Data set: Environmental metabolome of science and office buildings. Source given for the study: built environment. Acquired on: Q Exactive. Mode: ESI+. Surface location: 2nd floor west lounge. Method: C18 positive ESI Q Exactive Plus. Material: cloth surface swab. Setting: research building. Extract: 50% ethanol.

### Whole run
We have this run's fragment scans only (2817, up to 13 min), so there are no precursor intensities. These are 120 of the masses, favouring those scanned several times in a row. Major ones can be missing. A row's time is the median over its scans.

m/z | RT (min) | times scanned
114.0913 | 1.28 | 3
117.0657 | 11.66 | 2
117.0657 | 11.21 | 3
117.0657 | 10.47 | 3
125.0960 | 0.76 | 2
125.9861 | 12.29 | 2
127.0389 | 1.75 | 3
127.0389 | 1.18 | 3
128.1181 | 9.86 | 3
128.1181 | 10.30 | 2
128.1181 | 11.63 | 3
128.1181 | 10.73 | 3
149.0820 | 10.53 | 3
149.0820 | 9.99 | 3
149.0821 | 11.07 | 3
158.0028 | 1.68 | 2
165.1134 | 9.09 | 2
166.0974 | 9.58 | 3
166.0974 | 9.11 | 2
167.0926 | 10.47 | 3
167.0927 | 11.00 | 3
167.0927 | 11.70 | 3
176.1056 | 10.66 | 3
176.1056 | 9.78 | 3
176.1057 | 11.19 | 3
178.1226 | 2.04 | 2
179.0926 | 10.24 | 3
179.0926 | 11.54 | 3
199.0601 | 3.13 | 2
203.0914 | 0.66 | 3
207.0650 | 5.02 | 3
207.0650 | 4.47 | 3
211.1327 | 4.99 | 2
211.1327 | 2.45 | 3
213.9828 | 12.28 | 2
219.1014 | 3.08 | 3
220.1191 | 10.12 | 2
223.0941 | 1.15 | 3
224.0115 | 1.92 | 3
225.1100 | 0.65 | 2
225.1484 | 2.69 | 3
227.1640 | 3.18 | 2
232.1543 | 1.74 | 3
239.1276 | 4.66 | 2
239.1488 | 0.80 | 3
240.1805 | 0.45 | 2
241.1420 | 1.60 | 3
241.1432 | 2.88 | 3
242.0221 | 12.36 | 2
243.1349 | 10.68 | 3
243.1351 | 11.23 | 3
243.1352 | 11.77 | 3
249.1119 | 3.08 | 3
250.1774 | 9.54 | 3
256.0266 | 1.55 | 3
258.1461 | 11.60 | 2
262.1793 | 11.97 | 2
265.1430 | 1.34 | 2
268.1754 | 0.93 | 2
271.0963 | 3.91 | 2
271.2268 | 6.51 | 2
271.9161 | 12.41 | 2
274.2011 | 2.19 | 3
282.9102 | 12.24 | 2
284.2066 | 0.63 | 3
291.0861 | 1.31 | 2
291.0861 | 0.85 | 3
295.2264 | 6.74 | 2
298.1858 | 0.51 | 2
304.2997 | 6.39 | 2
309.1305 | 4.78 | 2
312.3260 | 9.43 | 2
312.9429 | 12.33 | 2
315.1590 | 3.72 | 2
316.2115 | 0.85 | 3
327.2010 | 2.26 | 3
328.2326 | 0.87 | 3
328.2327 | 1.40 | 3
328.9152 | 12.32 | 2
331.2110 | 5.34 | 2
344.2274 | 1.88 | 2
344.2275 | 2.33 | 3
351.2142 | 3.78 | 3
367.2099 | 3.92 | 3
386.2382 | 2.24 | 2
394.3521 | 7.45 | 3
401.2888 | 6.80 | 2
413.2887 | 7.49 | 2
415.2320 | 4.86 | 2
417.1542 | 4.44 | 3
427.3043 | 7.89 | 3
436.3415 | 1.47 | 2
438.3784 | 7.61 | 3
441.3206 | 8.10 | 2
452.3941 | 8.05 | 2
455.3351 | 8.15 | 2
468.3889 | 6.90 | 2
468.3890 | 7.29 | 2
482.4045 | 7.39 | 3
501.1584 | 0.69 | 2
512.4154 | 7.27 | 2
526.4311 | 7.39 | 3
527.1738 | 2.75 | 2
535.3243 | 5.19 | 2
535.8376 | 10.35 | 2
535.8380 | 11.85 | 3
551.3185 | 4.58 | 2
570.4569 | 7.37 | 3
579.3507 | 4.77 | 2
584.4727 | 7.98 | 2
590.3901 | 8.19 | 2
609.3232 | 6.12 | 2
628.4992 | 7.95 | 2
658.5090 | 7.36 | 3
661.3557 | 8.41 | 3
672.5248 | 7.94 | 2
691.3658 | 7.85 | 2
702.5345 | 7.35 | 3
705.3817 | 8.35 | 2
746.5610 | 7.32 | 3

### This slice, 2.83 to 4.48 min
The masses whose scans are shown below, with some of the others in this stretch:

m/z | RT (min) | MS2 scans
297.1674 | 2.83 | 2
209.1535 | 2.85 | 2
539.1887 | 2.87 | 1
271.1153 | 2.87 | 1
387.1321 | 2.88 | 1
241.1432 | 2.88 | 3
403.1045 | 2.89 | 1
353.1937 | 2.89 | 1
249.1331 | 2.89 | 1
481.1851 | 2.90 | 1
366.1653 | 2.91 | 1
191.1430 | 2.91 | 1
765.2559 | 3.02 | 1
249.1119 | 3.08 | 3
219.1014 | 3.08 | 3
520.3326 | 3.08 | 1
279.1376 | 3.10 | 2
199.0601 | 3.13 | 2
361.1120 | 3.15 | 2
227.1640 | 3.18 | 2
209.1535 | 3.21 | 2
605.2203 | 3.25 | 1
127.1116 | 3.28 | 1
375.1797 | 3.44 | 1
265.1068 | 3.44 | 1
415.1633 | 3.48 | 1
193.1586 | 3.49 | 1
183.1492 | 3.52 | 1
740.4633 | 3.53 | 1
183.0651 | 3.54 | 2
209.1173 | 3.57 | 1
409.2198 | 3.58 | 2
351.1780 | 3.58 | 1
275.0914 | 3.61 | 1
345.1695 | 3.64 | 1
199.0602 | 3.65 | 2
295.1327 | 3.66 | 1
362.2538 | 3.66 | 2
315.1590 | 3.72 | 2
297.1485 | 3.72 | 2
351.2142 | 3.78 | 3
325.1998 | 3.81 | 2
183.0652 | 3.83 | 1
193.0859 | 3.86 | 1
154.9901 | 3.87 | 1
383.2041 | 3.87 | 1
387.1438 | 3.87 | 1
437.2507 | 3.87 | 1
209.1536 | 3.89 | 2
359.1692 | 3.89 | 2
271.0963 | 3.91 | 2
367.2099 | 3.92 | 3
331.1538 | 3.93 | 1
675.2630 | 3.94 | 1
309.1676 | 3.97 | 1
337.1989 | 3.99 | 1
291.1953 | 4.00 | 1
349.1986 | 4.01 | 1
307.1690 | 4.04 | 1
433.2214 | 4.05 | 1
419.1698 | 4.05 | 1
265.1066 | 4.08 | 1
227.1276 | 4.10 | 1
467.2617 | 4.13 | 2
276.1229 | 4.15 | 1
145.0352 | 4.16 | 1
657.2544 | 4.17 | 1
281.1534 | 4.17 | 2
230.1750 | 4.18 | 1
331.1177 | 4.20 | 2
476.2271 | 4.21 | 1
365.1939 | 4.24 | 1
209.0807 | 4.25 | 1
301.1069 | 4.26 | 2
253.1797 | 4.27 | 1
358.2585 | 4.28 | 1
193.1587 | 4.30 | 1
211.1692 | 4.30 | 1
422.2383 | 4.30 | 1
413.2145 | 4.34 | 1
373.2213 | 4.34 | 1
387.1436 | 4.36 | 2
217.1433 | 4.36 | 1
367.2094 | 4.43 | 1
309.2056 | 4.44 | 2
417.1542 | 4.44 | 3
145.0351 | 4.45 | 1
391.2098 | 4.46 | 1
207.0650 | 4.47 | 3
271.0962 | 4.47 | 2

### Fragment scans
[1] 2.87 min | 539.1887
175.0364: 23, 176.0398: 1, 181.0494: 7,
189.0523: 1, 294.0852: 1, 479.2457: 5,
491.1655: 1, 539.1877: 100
C27H32NaO10+; most likely C27H32O10 as [M+Na]+. No structure assigned. Confidence 0.73.
Annotated peaks:
- 175.0364 C8H8NaO3+
- 181.0494 C9H9O4+
- 539.1877 C27H32NaO10+ precursor
Chance of each structure for C27H32O10 [M+Na]+:
- COc1cc(C(O)C(CO)Oc2ccc(C(O)C(CO)c3ccc(O)c(OC)c3)cc2OC)ccc1O 24%
- not listed 76%

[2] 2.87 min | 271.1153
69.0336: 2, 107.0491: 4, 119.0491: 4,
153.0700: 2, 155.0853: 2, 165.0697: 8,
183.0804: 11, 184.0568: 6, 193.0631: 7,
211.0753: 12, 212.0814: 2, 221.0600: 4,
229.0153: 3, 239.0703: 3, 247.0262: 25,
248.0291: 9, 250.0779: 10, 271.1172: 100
Low-mass fragments fit 155.0853 C12H11+, 153.0700 C12H9+, 107.0491 C7H7O+, 69.0336 C4H5O+.

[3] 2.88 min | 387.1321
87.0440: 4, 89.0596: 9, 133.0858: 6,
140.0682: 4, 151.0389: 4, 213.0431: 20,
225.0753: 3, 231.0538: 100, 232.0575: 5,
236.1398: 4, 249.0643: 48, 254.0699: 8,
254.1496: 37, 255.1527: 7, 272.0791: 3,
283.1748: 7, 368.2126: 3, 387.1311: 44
Low-mass fragments fit 133.0858 C6H13O3+, 89.0596 C4H9O2+.

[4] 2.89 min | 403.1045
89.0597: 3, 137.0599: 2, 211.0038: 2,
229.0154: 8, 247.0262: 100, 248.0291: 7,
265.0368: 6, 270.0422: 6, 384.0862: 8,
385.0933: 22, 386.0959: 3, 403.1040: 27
Reads as iron adduct ion (FeC16H27O8+). Confidence 0.64.

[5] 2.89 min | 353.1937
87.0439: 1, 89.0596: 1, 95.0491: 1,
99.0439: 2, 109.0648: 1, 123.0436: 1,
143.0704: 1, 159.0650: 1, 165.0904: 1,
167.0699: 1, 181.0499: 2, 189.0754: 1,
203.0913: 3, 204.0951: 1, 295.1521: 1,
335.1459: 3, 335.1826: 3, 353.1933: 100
Ion formula probably C17H30NaO6+. This scan alone may not settle the call. Confidence 0.79.
Annotated peaks:
- 87.0439 C4H7O2+
- 89.0596 C4H9O2+
- 95.0491 C6H7O+
- 99.0439 C5H7O2+
- 109.0648 C7H9O+
- 123.0436 C7H7O2+
- 143.0704 C7H11O3+
- 159.0650 C7H11O4+
- 165.0904 C10H13O2+
- 167.0699 C9H11O3+
- 181.0499 C9H9O4+
- 189.0754 C8H13O5+
- 203.0913 C9H15O5+
- 295.1521 C14H24NaO5+ (loss of C3H6O)
- 335.1826 C17H28NaO5+ (loss of H2O)
- 353.1933 C17H30NaO6+ precursor

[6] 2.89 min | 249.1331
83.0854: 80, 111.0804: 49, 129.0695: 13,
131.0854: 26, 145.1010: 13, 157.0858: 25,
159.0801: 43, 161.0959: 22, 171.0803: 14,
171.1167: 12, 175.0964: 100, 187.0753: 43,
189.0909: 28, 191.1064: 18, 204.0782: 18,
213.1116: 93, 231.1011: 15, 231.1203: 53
Tentatively the lipid MG 8:1;O2 (C11H20O6, [M+H]+). Confidence 0.54.
Annotated peaks:
- 83.0854 C6H11+
- 111.0804 C7H11O+
- 129.0695 C10H9+
- 131.0854 C10H11+
- 157.0858 C8H13O3+ (loss of C3H8O3)
- 159.0801 C11H11O+
- 175.0964 C8H15O4+ (loss of C3H6O2)
- 213.1116 C11H17O4+ (loss of 2 H2O)

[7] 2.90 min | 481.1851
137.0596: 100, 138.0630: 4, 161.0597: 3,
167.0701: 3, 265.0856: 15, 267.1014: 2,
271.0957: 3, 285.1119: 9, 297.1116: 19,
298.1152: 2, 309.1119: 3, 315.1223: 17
Ion formula probably C27H29O8+. Confidence 0.86.
Annotated peaks:
- 137.0596 C8H9O2+
- 265.0856 C17H13O3+
- 285.1119 C17H17O4+
- 297.1116 C18H17O4+
- 315.1223 C18H19O5+

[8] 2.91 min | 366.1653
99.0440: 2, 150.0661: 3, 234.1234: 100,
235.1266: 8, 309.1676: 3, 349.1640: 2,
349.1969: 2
Ranked ion formulas (unconfirmed): C17H24N3O6+ 0.79. If right, neutral C17H23N3O6, [M+H]+. Neutral losses: C5H8O4 to 234.1234.

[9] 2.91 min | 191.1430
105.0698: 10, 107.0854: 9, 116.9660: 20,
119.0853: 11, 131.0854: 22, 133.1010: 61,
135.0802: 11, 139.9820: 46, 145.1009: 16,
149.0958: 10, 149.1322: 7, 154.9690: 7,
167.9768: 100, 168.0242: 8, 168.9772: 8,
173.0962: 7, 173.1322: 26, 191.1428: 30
Composition C13H19O+; not identified further.

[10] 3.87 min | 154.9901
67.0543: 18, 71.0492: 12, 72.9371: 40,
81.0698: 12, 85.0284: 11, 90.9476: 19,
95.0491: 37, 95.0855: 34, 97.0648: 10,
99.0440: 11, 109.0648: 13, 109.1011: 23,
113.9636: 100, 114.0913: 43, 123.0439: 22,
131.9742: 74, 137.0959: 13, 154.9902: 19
Reads as iron adduct ion (FeC4H7N2O+). Confidence 0.93.

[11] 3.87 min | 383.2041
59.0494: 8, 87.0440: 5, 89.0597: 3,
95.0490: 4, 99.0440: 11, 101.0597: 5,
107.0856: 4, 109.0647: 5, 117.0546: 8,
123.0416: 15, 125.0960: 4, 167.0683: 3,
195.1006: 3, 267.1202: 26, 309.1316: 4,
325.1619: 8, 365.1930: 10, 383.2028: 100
Ion formula probably C18H32NaO7+. This ion alone may not settle the call. Confidence 0.88.
Annotated peaks:
- 59.0494 C3H7O+
- 87.0440 C4H7O2+
- 89.0597 C4H9O2+
- 95.0490 C6H7O+
- 99.0440 C5H7O2+
- 101.0597 C5H9O2+
- 107.0856 C8H11+
- 109.0647 C7H9O+
- 117.0546 C5H9O3+
- 123.0416 C5H8NaO2+
- 125.0960 C8H13O+
- 167.0683 C7H12NaO3+
- 195.1006 C11H15O3+
- 267.1202 C12H20NaO5+
- 309.1316 C14H22NaO6+ (loss of C4H10O)
- 325.1619 C15H26NaO6+ (loss of C3H6O)
- 365.1930 C18H30NaO6+ (loss of H2O)
- 383.2028 C18H32NaO7+ precursor

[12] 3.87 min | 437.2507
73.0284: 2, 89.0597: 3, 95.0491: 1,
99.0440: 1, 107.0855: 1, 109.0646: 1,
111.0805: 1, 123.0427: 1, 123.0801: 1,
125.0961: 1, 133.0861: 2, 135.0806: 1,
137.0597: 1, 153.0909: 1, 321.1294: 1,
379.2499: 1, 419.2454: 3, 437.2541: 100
Low-mass fragments fit 153.0909 C9H13O2+, 137.0597 C8H9O2+, 135.0806 C9H11O+, 133.0861 C6H13O3+, 125.0961 C8H13O+, 123.0801 C8H11O+, 111.0805 C7H11O+, 109.0646 C7H9O+, 107.0855 C8H11+, 99.0440 C5H7O2+, 95.0491 C6H7O+, 89.0597 C4H9O2+, 73.0284 C3H5O2+.

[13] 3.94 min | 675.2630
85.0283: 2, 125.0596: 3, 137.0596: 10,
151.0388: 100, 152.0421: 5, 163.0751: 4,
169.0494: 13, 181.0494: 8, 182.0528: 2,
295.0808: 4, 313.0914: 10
Tentatively COc1cc(CC(CO)C(CO)Cc2ccc(OC3OC(COC(=O)c4ccc(O)c(OC)c4)C(O)C(O)C3O)c(OC)c2)ccc1O or a related isomer (C34H42O14, [M+H]+). Confidence 0.52. Class: Lignan glycosides.
Annotated peaks:
- 137.0596 C8H9O2+
- 151.0388 C8H7O3+
- 169.0494 C8H9O4+
- 181.0494 C9H9O4+
- 313.0914 C14H17O8+
Chance of each structure for C34H42O14 [M+H]+:
- COc1cc(CC(CO)C(CO)Cc2ccc(OC3OC(COC(=O)c4ccc(O)c(OC)c4)C(O)C(O)C3O)c(OC)c2)ccc1O 41%
- not listed 59%

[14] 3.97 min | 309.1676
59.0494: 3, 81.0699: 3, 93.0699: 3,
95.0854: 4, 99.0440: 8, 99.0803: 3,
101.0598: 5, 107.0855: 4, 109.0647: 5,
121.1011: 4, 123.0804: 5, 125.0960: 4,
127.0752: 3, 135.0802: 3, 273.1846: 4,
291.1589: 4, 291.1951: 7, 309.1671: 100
Low-mass fragments fit 135.0802 C9H11O+, 127.0752 C7H11O2+, 125.0960 C8H13O+, 123.0804 C8H11O+, 121.1011 C9H13+, 109.0647 C7H9O+, 107.0855 C8H11+, 101.0598 C5H9O2+, 99.0803 C6H11O+, 99.0440 C5H7O2+, 95.0854 C7H11+, 93.0699 C7H9+, 81.0699 C6H9+, 59.0494 C3H7O+.

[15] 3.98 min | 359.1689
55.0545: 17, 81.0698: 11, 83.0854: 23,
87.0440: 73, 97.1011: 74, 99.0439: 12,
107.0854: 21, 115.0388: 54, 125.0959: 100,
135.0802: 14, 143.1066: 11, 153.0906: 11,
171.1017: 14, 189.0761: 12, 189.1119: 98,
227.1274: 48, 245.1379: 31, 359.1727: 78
Ranked ion formulas (unconfirmed): C17H27O8+ 0.49. Neutral losses: C5H8O4 to 227.1274. Low-mass fragments fit 171.1017 C9H15O3+, 143.1066 C8H15O2+, 135.0802 C9H11O+, 125.0959 C8H13O+, 115.0388 C5H7O3+, 107.0854 C8H11+, 99.0439 C5H7O2+, 97.1011 C7H13+, 87.0440 C4H7O2+, 83.0854 C6H11+, 81.0698 C6H9+, 55.0545 C4H7+.

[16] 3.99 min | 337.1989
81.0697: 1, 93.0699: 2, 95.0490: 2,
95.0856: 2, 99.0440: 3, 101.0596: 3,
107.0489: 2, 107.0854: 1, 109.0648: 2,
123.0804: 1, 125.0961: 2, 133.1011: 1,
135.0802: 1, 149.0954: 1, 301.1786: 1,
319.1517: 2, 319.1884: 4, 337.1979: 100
Neutral losses: H2O to 319.1884, 2 H2O to 301.1786. Low-mass fragments fit 135.0802 C9H11O+, 133.1011 C10H13+, 125.0961 C8H13O+, 123.0804 C8H11O+, 109.0648 C7H9O+, 107.0854 C8H11+, 107.0489 C7H7O+, 101.0596 C5H9O2+, 99.0440 C5H7O2+, 95.0856 C7H11+, 95.0490 C6H7O+, 93.0699 C7H9+, 81.0697 C6H9+.

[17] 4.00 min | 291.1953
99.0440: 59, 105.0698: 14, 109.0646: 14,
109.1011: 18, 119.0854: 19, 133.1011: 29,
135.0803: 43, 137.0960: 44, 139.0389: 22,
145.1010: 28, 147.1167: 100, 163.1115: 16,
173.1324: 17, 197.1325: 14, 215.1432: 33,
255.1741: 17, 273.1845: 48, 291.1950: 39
Composition C18H27O3+; not identified further. Confidence 1.00.
Annotated peaks:
- 99.0440 C5H7O2+
- 105.0698 C8H9+
- 109.0646 C7H9O+
- 109.1011 C8H13+
- 119.0854 C9H11+
- 133.1011 C10H13+
- 135.0803 C9H11O+
- 137.0960 C9H13O+
- 139.0389 C7H7O3+
- 145.1010 C11H13+
- 147.1167 C11H15+
- 163.1115 C11H15O+
- 173.1324 C13H17+
- 197.1325 C15H17+
- 215.1432 C15H19O+ (loss of C3H8O2)
- 255.1741 C18H23O+ (loss of 2 H2O)
- 273.1845 C18H25O2+ (loss of H2O)
- 291.1950 C18H27O3+ precursor

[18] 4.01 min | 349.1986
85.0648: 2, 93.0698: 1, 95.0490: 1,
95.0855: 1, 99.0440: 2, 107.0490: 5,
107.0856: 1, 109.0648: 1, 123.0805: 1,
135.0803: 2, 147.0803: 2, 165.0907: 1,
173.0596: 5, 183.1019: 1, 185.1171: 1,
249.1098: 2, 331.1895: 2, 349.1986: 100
Ion formula probably C18H30NaO5+. This scan alone may not settle the call. Confidence 0.80.
Annotated peaks:
- 85.0648 C5H9O+
- 93.0698 C7H9+
- 95.0490 C6H7O+
- 95.0855 C7H11+
- 99.0440 C5H7O2+
- 107.0490 C7H7O+
- 107.0856 C8H11+
- 109.0648 C7H9O+
- 123.0805 C8H11O+
- 135.0803 C9H11O+
- 147.0803 C10H11O+
- 165.0907 C10H13O2+
- 173.0596 C11H9O2+
- 183.1019 C10H15O3+
- 185.1171 C10H17O3+
- 249.1098 C12H18NaO4+
- 349.1986 C18H30NaO5+ precursor

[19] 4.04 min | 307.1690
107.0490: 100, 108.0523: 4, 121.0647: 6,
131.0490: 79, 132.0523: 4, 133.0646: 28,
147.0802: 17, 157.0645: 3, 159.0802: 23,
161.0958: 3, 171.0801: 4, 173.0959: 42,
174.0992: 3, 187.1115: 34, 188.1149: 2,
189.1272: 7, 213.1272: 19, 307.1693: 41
Composition C21H23O2+; not identified further. Confidence 0.98.
Annotated peaks:
- 107.0490 C7H7O+
- 121.0647 C8H9O+
- 131.0490 C9H7O+
- 133.0646 C9H9O+
- 147.0802 C10H11O+
- 159.0802 C11H11O+
- 173.0959 C12H13O+
- 187.1115 C13H15O+
- 189.1272 C13H17O+
- 213.1272 C15H17O+ (loss of C6H6O)
- 307.1693 C21H23O2+ precursor

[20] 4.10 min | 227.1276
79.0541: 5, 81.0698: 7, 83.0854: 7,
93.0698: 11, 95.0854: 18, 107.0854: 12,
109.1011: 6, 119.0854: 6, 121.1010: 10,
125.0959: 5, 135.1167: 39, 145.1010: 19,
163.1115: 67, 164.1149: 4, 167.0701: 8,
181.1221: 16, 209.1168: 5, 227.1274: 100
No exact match. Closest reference: Dodecanedioic acid, O=C(O)CCCCCCCCCCC(=O)O ([M+H]+ 231.1591), shifted by -4.0313 (-H4). That gives C12H18O4 ([M+H]+). The formula is firmer than the structure.
Annotated peaks:
- 79.0541 C6H7+
- 81.0698 C6H9+
- 83.0854 C6H11+
- 93.0698 C7H9+
- 95.0854 C7H11+
- 107.0854 C8H11+
- 109.1011 C8H13+
- 119.0854 C9H11+
- 121.1010 C9H13+
- 125.0959 C8H13O+
- 135.1167 C10H15+ (loss of C2H4O4)
- 145.1010 C11H13+
- 163.1115 C11H15O+ (loss of CH2O2 + H2O)
- 181.1221 C11H17O2+ (loss of CH2O2)
- 209.1168 C12H17O3+ (loss of H2O)
- 227.1274 C12H19O4+ precursor

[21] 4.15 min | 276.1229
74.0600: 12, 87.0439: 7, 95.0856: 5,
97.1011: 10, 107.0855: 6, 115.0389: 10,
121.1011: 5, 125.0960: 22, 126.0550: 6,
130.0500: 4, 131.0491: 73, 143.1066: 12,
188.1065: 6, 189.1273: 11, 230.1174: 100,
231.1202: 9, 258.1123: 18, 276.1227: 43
C15H18NO4+; most likely C15H17NO4 as [M+H]+. No structure assigned. Confidence 0.95.
Annotated peaks:
- 74.0600 C3H8NO+
- 87.0439 C4H7O2+
- 95.0856 C7H11+
- 97.1011 C7H13+
- 107.0855 C8H11+
- 115.0389 C5H7O3+
- 121.1011 C9H13+
- 125.0960 C8H13O+
- 126.0550 C6H8NO2+
- 130.0500 C5H8NO3+
- 131.0491 C9H7O+
- 188.1065 C12H14NO+ (loss of C3H4O3)
- 189.1273 C13H17O+ (loss of C2HNO3)
- 230.1174 C14H16NO2+ (loss of CH2O2)
- 258.1123 C15H16NO3+ (loss of H2O)
- 276.1227 C15H18NO4+ precursor

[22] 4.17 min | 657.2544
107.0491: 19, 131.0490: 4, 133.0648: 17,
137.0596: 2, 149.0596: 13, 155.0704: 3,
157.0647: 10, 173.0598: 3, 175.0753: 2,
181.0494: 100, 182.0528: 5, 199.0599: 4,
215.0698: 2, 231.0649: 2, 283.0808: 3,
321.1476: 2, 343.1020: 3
Level 3: related to the [M+H]+ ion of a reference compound, O=C(CCc1ccc(O)cc1)CC(CCc1ccc(O)cc1)OC1OC(COC(=O)C=Cc2ccc(O)cc2)C(O)C(O)C1O, with +H2O2 (+34.0055 Da). Ion C34H41O13+, neutral C34H40O13. Probably two hydroxyls across a double bond; the site is not known. The formula is firmer than the structure.
Annotated peaks:
- 107.0491 C7H7O+
- 131.0490 C9H7O+
- 133.0648 C9H9O+
- 149.0596 C9H9O2+
- 157.0647 C11H9O+
- 173.0598 C11H9O2+
- 175.0753 C11H11O2+
- 181.0494 C9H9O4+
- 199.0599 C9H11O5+
- 283.0808 C13H15O7+

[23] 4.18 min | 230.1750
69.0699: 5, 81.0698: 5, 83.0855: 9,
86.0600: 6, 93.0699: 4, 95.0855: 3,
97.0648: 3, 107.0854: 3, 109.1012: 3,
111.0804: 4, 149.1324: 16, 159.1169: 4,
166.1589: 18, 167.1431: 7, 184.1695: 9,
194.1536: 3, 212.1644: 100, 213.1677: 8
C12H24NO3+; most likely C12H23NO3 as [M+H]+. No structure assigned. Confidence 0.97.
Annotated peaks:
- 69.0699 C5H9+
- 81.0698 C6H9+
- 83.0855 C6H11+
- 86.0600 C4H8NO+
- 93.0699 C7H9+
- 111.0804 C7H11O+
- 149.1324 C11H17+
- 166.1589 C11H20N+ (loss of CH2O2 + H2O)
- 167.1431 C11H19O+ (loss of CH5NO2)
- 184.1695 C11H22NO+ (loss of CH2O2)
- 212.1644 C12H22NO2+ (loss of H2O)
Chance of each structure for C12H23NO3 [M+H]+:
- 12-amino-12-oxododecanoic acid, NC(=O)CCCCCCCCCCC(=O)O (in silico) 21%
- not listed 79%

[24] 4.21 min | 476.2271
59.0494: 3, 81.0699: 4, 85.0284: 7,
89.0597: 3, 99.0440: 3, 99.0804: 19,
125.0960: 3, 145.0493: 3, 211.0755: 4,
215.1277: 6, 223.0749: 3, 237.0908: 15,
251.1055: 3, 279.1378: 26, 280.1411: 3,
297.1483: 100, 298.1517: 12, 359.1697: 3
C25H34NO8+; most likely C25H30O8 as [M+NH4]+. No structure assigned. Confidence 0.98.
Annotated peaks:
- 85.0284 C4H5O2+
- 99.0804 C6H11O+
- 211.0755 C14H11O2+
- 215.1277 C11H19O4+
- 237.0908 C16H13O2+
- 279.1378 C19H19O2+
- 297.1483 C19H21O3+
Chance of each structure for C25H30O8 [M+NH4]+:
- O=C1CCCCc2ccc(O)c(c2)-c2cc(ccc2OC2OC(CO)C(O)C(O)C2O)CC1 14%
- O=C1CCCCc2ccc(OC3OC(CO)C(O)C(O)C3O)c(c2)Oc2ccc(cc2)CC1 11%
- not listed 75%

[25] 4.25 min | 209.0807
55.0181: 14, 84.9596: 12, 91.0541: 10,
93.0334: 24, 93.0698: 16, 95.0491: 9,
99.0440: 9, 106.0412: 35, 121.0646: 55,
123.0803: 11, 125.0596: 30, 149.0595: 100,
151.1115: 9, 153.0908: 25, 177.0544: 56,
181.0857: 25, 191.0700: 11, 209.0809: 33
Composition C11H13O4+; not identified further. Confidence 1.00.
Annotated peaks:
- 55.0181 C3H3O+
- 91.0541 C7H7+
- 93.0334 C6H5O+
- 93.0698 C7H9+
- 95.0491 C6H7O+
- 99.0440 C5H7O2+
- 106.0412 C7H6O+•
- 121.0646 C8H9O+ (loss of C3H4O3)
- 123.0803 C8H11O+ (loss of C3H2O3)
- 125.0596 C7H9O2+ (loss of C4H4O2)
- 149.0595 C9H9O2+ (loss of C2H4O2)
- 153.0908 C9H13O2+ (loss of C2O2)
- 177.0544 C10H9O3+ (loss of CH4O)
- 181.0857 C10H13O3+ (loss of CO)
- 191.0700 C11H11O3+ (loss of H2O)
- 209.0809 C11H13O4+ precursor

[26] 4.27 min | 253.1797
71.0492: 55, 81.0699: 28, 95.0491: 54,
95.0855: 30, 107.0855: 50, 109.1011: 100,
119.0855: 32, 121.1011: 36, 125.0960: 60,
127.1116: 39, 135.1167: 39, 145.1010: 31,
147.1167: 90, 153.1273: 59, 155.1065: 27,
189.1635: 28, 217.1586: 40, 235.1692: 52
Composition C15H25O3+; not identified further. Confidence 1.00.
Annotated peaks:
- 71.0492 C4H7O+
- 81.0699 C6H9+
- 95.0491 C6H7O+
- 95.0855 C7H11+
- 107.0855 C8H11+
- 109.1011 C8H13+
- 119.0855 C9H11+
- 121.1011 C9H13+
- 125.0960 C8H13O+
- 127.1116 C8H15O+
- 135.1167 C10H15+
- 147.1167 C11H15+
- 153.1273 C10H17O+
- 155.1065 C9H15O2+ (loss of C6H10O)
- 189.1635 C14H21+ (loss of CH2O2 + H2O)
- 217.1586 C15H21O+ (loss of 2 H2O)
- 235.1692 C15H23O2+ (loss of H2O)

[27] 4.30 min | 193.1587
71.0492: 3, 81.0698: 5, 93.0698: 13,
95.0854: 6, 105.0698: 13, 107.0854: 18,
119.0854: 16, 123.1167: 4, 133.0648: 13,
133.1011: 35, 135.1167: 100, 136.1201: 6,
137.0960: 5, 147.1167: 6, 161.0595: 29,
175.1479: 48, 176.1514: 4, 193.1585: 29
Composition C13H21O+; not identified further. Confidence 1.00.
Annotated peaks:
- 81.0698 C6H9+
- 93.0698 C7H9+
- 95.0854 C7H11+ (loss of C6H10O)
- 105.0698 C8H9+ (loss of C5H12O)
- 107.0854 C8H11+ (loss of C5H10O)
- 119.0854 C9H11+ (loss of C4H10O)
- 123.1167 C9H15+ (loss of C4H6O)
- 133.1011 C10H13+ (loss of C3H8O)
- 135.1167 C10H15+ (loss of C3H6O)
- 137.0960 C9H13O+ (loss of C4H8)
- 147.1167 C11H15+ (loss of C2H6O)
- 175.1479 C13H19+ (loss of H2O)
- 193.1585 C13H21O+ precursor

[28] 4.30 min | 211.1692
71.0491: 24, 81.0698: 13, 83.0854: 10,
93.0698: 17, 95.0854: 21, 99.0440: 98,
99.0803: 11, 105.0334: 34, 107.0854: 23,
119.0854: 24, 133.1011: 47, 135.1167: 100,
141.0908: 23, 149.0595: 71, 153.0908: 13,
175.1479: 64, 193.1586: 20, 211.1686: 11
C13H23O2+; most likely C13H22O2 as [M+H]+. No structure assigned. Confidence 0.99.
Annotated peaks:
- 71.0491 C4H7O+
- 81.0698 C6H9+
- 83.0854 C6H11+
- 93.0698 C7H9+
- 95.0854 C7H11+
- 99.0440 C5H7O2+
- 99.0803 C6H11O+
- 107.0854 C8H11+
- 133.1011 C10H13+
- 135.1167 C10H15+ (loss of C3H8O2)
- 141.0908 C8H13O2+ (loss of C5H10)
- 153.0908 C9H13O2+ (loss of C4H10)
- 175.1479 C13H19+ (loss of 2 H2O)
- 193.1586 C13H21O+ (loss of H2O)
- 211.1686 C13H23O2+ precursor

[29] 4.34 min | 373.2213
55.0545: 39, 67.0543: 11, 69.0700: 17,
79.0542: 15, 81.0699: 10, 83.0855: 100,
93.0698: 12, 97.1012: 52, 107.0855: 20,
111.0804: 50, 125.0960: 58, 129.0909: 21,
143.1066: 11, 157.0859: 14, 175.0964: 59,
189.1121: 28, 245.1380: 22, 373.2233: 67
Ion formula probably C19H33O7+. Confidence 0.88.
Annotated peaks:
- 55.0545 C4H7+
- 67.0543 C5H7+
- 69.0700 C5H9+
- 79.0542 C6H7+
- 81.0699 C6H9+
- 83.0855 C6H11+
- 93.0698 C7H9+
- 97.1012 C7H13+
- 107.0855 C8H11+
- 111.0804 C7H11O+
- 125.0960 C8H13O+
- 129.0909 C7H13O2+
- 143.1066 C8H15O2+
- 157.0859 C8H13O3+
- 175.0964 C8H15O4+
- 189.1121 C9H17O4+
- 245.1380 C12H21O5+
- 373.2233 C19H33O7+ precursor

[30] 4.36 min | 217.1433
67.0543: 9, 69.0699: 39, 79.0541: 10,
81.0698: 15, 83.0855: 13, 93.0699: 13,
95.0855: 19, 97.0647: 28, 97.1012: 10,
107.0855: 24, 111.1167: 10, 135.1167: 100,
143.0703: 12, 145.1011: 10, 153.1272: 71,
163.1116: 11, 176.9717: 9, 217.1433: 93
Composition C11H21O4+; not identified further. Confidence 1.00.
Annotated peaks:
- 67.0543 C5H7+
- 69.0699 C5H9+
- 79.0541 C6H7+
- 81.0698 C6H9+
- 83.0855 C6H11+
- 93.0699 C7H9+
- 95.0855 C7H11+
- 97.0647 C6H9O+
- 97.1012 C7H13+
- 107.0855 C8H11+
- 111.1167 C8H15+
- 135.1167 C10H15+
- 143.0703 C7H11O3+ (loss of C4H10O)
- 145.1011 C11H13+
- 153.1272 C10H17O+ (loss of CH2O2 + H2O)
- 163.1116 C11H15O+ (loss of 3 H2O)
- 217.1433 C11H21O4+ precursor

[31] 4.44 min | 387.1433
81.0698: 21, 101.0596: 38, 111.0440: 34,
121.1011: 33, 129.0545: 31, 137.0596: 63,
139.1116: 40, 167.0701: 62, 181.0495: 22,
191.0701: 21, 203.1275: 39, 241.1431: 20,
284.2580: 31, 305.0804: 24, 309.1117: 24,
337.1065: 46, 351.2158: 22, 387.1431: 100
Ion formula probably C21H23O7+. Confidence 0.85.
Annotated peaks:
- 81.0698 C6H9+
- 101.0596 C5H9O2+
- 111.0440 C6H7O2+
- 121.1011 C9H13+
- 129.0545 C6H9O3+
- 137.0596 C8H9O2+
- 139.1116 C9H15O+
- 167.0701 C9H11O3+
- 181.0495 C9H9O4+
- 191.0701 C11H11O3+
- 305.0804 C19H13O4+
- 309.1117 C19H17O4+ (loss of C2H6O3)
- 337.1065 C20H17O5+
- 387.1431 C21H23O7+ precursor

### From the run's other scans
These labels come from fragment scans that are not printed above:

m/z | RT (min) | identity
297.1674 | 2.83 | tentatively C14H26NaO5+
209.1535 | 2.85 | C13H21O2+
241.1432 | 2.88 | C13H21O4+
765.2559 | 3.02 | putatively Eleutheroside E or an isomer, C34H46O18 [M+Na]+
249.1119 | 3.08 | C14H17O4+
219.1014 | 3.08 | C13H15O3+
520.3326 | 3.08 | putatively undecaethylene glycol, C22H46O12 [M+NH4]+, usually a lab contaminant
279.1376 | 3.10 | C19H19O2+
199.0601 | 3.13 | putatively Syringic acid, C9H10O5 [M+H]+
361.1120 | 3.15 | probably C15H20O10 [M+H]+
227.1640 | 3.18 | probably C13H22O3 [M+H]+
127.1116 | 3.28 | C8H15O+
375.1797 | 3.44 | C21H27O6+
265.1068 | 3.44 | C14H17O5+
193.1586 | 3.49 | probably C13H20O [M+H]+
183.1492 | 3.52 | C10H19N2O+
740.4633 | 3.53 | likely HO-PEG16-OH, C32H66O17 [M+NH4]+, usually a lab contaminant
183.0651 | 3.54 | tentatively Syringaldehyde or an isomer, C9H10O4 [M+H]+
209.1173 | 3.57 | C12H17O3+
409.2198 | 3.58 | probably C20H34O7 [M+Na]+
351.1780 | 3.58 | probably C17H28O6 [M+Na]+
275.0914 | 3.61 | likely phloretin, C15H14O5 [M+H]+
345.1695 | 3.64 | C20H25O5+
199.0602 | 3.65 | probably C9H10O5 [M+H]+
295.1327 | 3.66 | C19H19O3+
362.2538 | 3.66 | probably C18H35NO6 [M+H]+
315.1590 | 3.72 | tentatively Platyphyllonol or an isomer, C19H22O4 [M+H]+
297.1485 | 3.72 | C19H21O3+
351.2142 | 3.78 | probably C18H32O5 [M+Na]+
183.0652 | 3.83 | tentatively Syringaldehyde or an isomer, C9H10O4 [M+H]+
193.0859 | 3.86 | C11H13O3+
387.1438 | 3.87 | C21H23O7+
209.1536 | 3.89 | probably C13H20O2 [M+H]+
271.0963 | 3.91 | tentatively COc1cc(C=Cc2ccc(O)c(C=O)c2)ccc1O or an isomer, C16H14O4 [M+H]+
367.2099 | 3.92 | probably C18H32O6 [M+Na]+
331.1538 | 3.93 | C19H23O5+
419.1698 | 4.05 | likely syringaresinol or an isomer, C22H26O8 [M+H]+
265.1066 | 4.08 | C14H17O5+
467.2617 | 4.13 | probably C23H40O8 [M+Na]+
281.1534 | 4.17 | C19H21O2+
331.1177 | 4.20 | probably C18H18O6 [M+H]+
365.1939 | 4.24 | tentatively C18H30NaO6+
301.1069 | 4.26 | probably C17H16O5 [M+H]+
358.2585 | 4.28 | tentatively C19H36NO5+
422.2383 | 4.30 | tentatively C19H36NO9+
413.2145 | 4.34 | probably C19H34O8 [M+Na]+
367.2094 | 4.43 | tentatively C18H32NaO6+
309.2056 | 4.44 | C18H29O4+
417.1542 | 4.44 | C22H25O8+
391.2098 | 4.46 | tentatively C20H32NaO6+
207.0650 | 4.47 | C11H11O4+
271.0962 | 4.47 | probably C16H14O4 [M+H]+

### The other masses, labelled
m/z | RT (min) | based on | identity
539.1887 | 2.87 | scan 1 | probably C27H32O10 [M+Na]+
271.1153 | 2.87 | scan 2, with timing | probably [M+Na]+ of the molecule that gives 249.1331 (tentatively MG 8:1;O2)
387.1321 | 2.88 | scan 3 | unknown
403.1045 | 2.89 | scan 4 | probably an iron adduct ion
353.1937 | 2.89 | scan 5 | tentatively C17H30NaO6+
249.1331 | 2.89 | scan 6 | tentatively MG 8:1;O2, C11H20O6 [M+H]+
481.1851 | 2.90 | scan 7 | tentatively C27H29O8+
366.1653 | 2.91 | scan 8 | unknown
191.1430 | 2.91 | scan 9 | probably C13H19O+
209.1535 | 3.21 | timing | probably [M+H-H2O]+ of the molecule that gives 227.1640 (C13H22O3)
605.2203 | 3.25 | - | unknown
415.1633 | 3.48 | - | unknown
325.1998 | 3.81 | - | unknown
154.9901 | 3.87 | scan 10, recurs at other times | probably an iron adduct ion (perhaps background, or a peak's tail)
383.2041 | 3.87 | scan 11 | tentatively C18H32NaO7+
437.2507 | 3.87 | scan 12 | unknown
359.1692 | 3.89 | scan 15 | unknown
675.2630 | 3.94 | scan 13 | tentatively COc1cc(CC(CO)C(CO)Cc2ccc(OC3OC(COC(=O)c4ccc(O)c(OC)c4)C(O)C(O)C3O)c(OC)c2)ccc1O or an isomer, C34H42O14 [M+H]+
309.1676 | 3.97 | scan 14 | unknown
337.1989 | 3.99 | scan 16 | unknown
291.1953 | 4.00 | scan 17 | C18H27O3+
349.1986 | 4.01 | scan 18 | tentatively C18H30NaO5+
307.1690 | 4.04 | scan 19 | C21H23O2+
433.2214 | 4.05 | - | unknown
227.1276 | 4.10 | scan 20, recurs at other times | probably C12H18O4 [M+H]+ (perhaps background, or a peak's tail)
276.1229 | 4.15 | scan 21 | probably C15H17NO4 [M+H]+
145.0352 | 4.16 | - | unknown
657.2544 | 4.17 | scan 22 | probably C34H40O13 [M+H]+
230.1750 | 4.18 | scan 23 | probably C12H23NO3 [M+H]+
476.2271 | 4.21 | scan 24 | probably C25H30O8 [M+NH4]+
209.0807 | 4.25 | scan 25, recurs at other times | C11H13O4+ (perhaps background, or a peak's tail)
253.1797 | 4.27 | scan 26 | C15H25O3+
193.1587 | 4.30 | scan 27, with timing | probably [M+H-H2O]+ of the molecule that gives 211.1692 (C13H22O2)
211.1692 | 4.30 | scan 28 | probably C13H22O2 [M+H]+
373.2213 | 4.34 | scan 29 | tentatively C19H33O7+
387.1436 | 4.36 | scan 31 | tentatively C21H23O7+
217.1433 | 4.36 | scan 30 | C11H21O4+
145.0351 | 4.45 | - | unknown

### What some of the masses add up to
- At 2.89 min, 2 masses probably come from one molecule, tentatively MG 8:1;O2 (C11H20O6): 249.1331 [M+H]+ and 271.1153 [M+Na]+.
- At 3.18 min, 2 masses probably come from one molecule, C13H22O3: 227.1640 [M+H]+ and 209.1535 [M+H-H2O]+.
- At 4.30 min, 2 masses probably come from one molecule, C13H22O2: 211.1692 [M+H]+ and 193.1587 [M+H-H2O]+.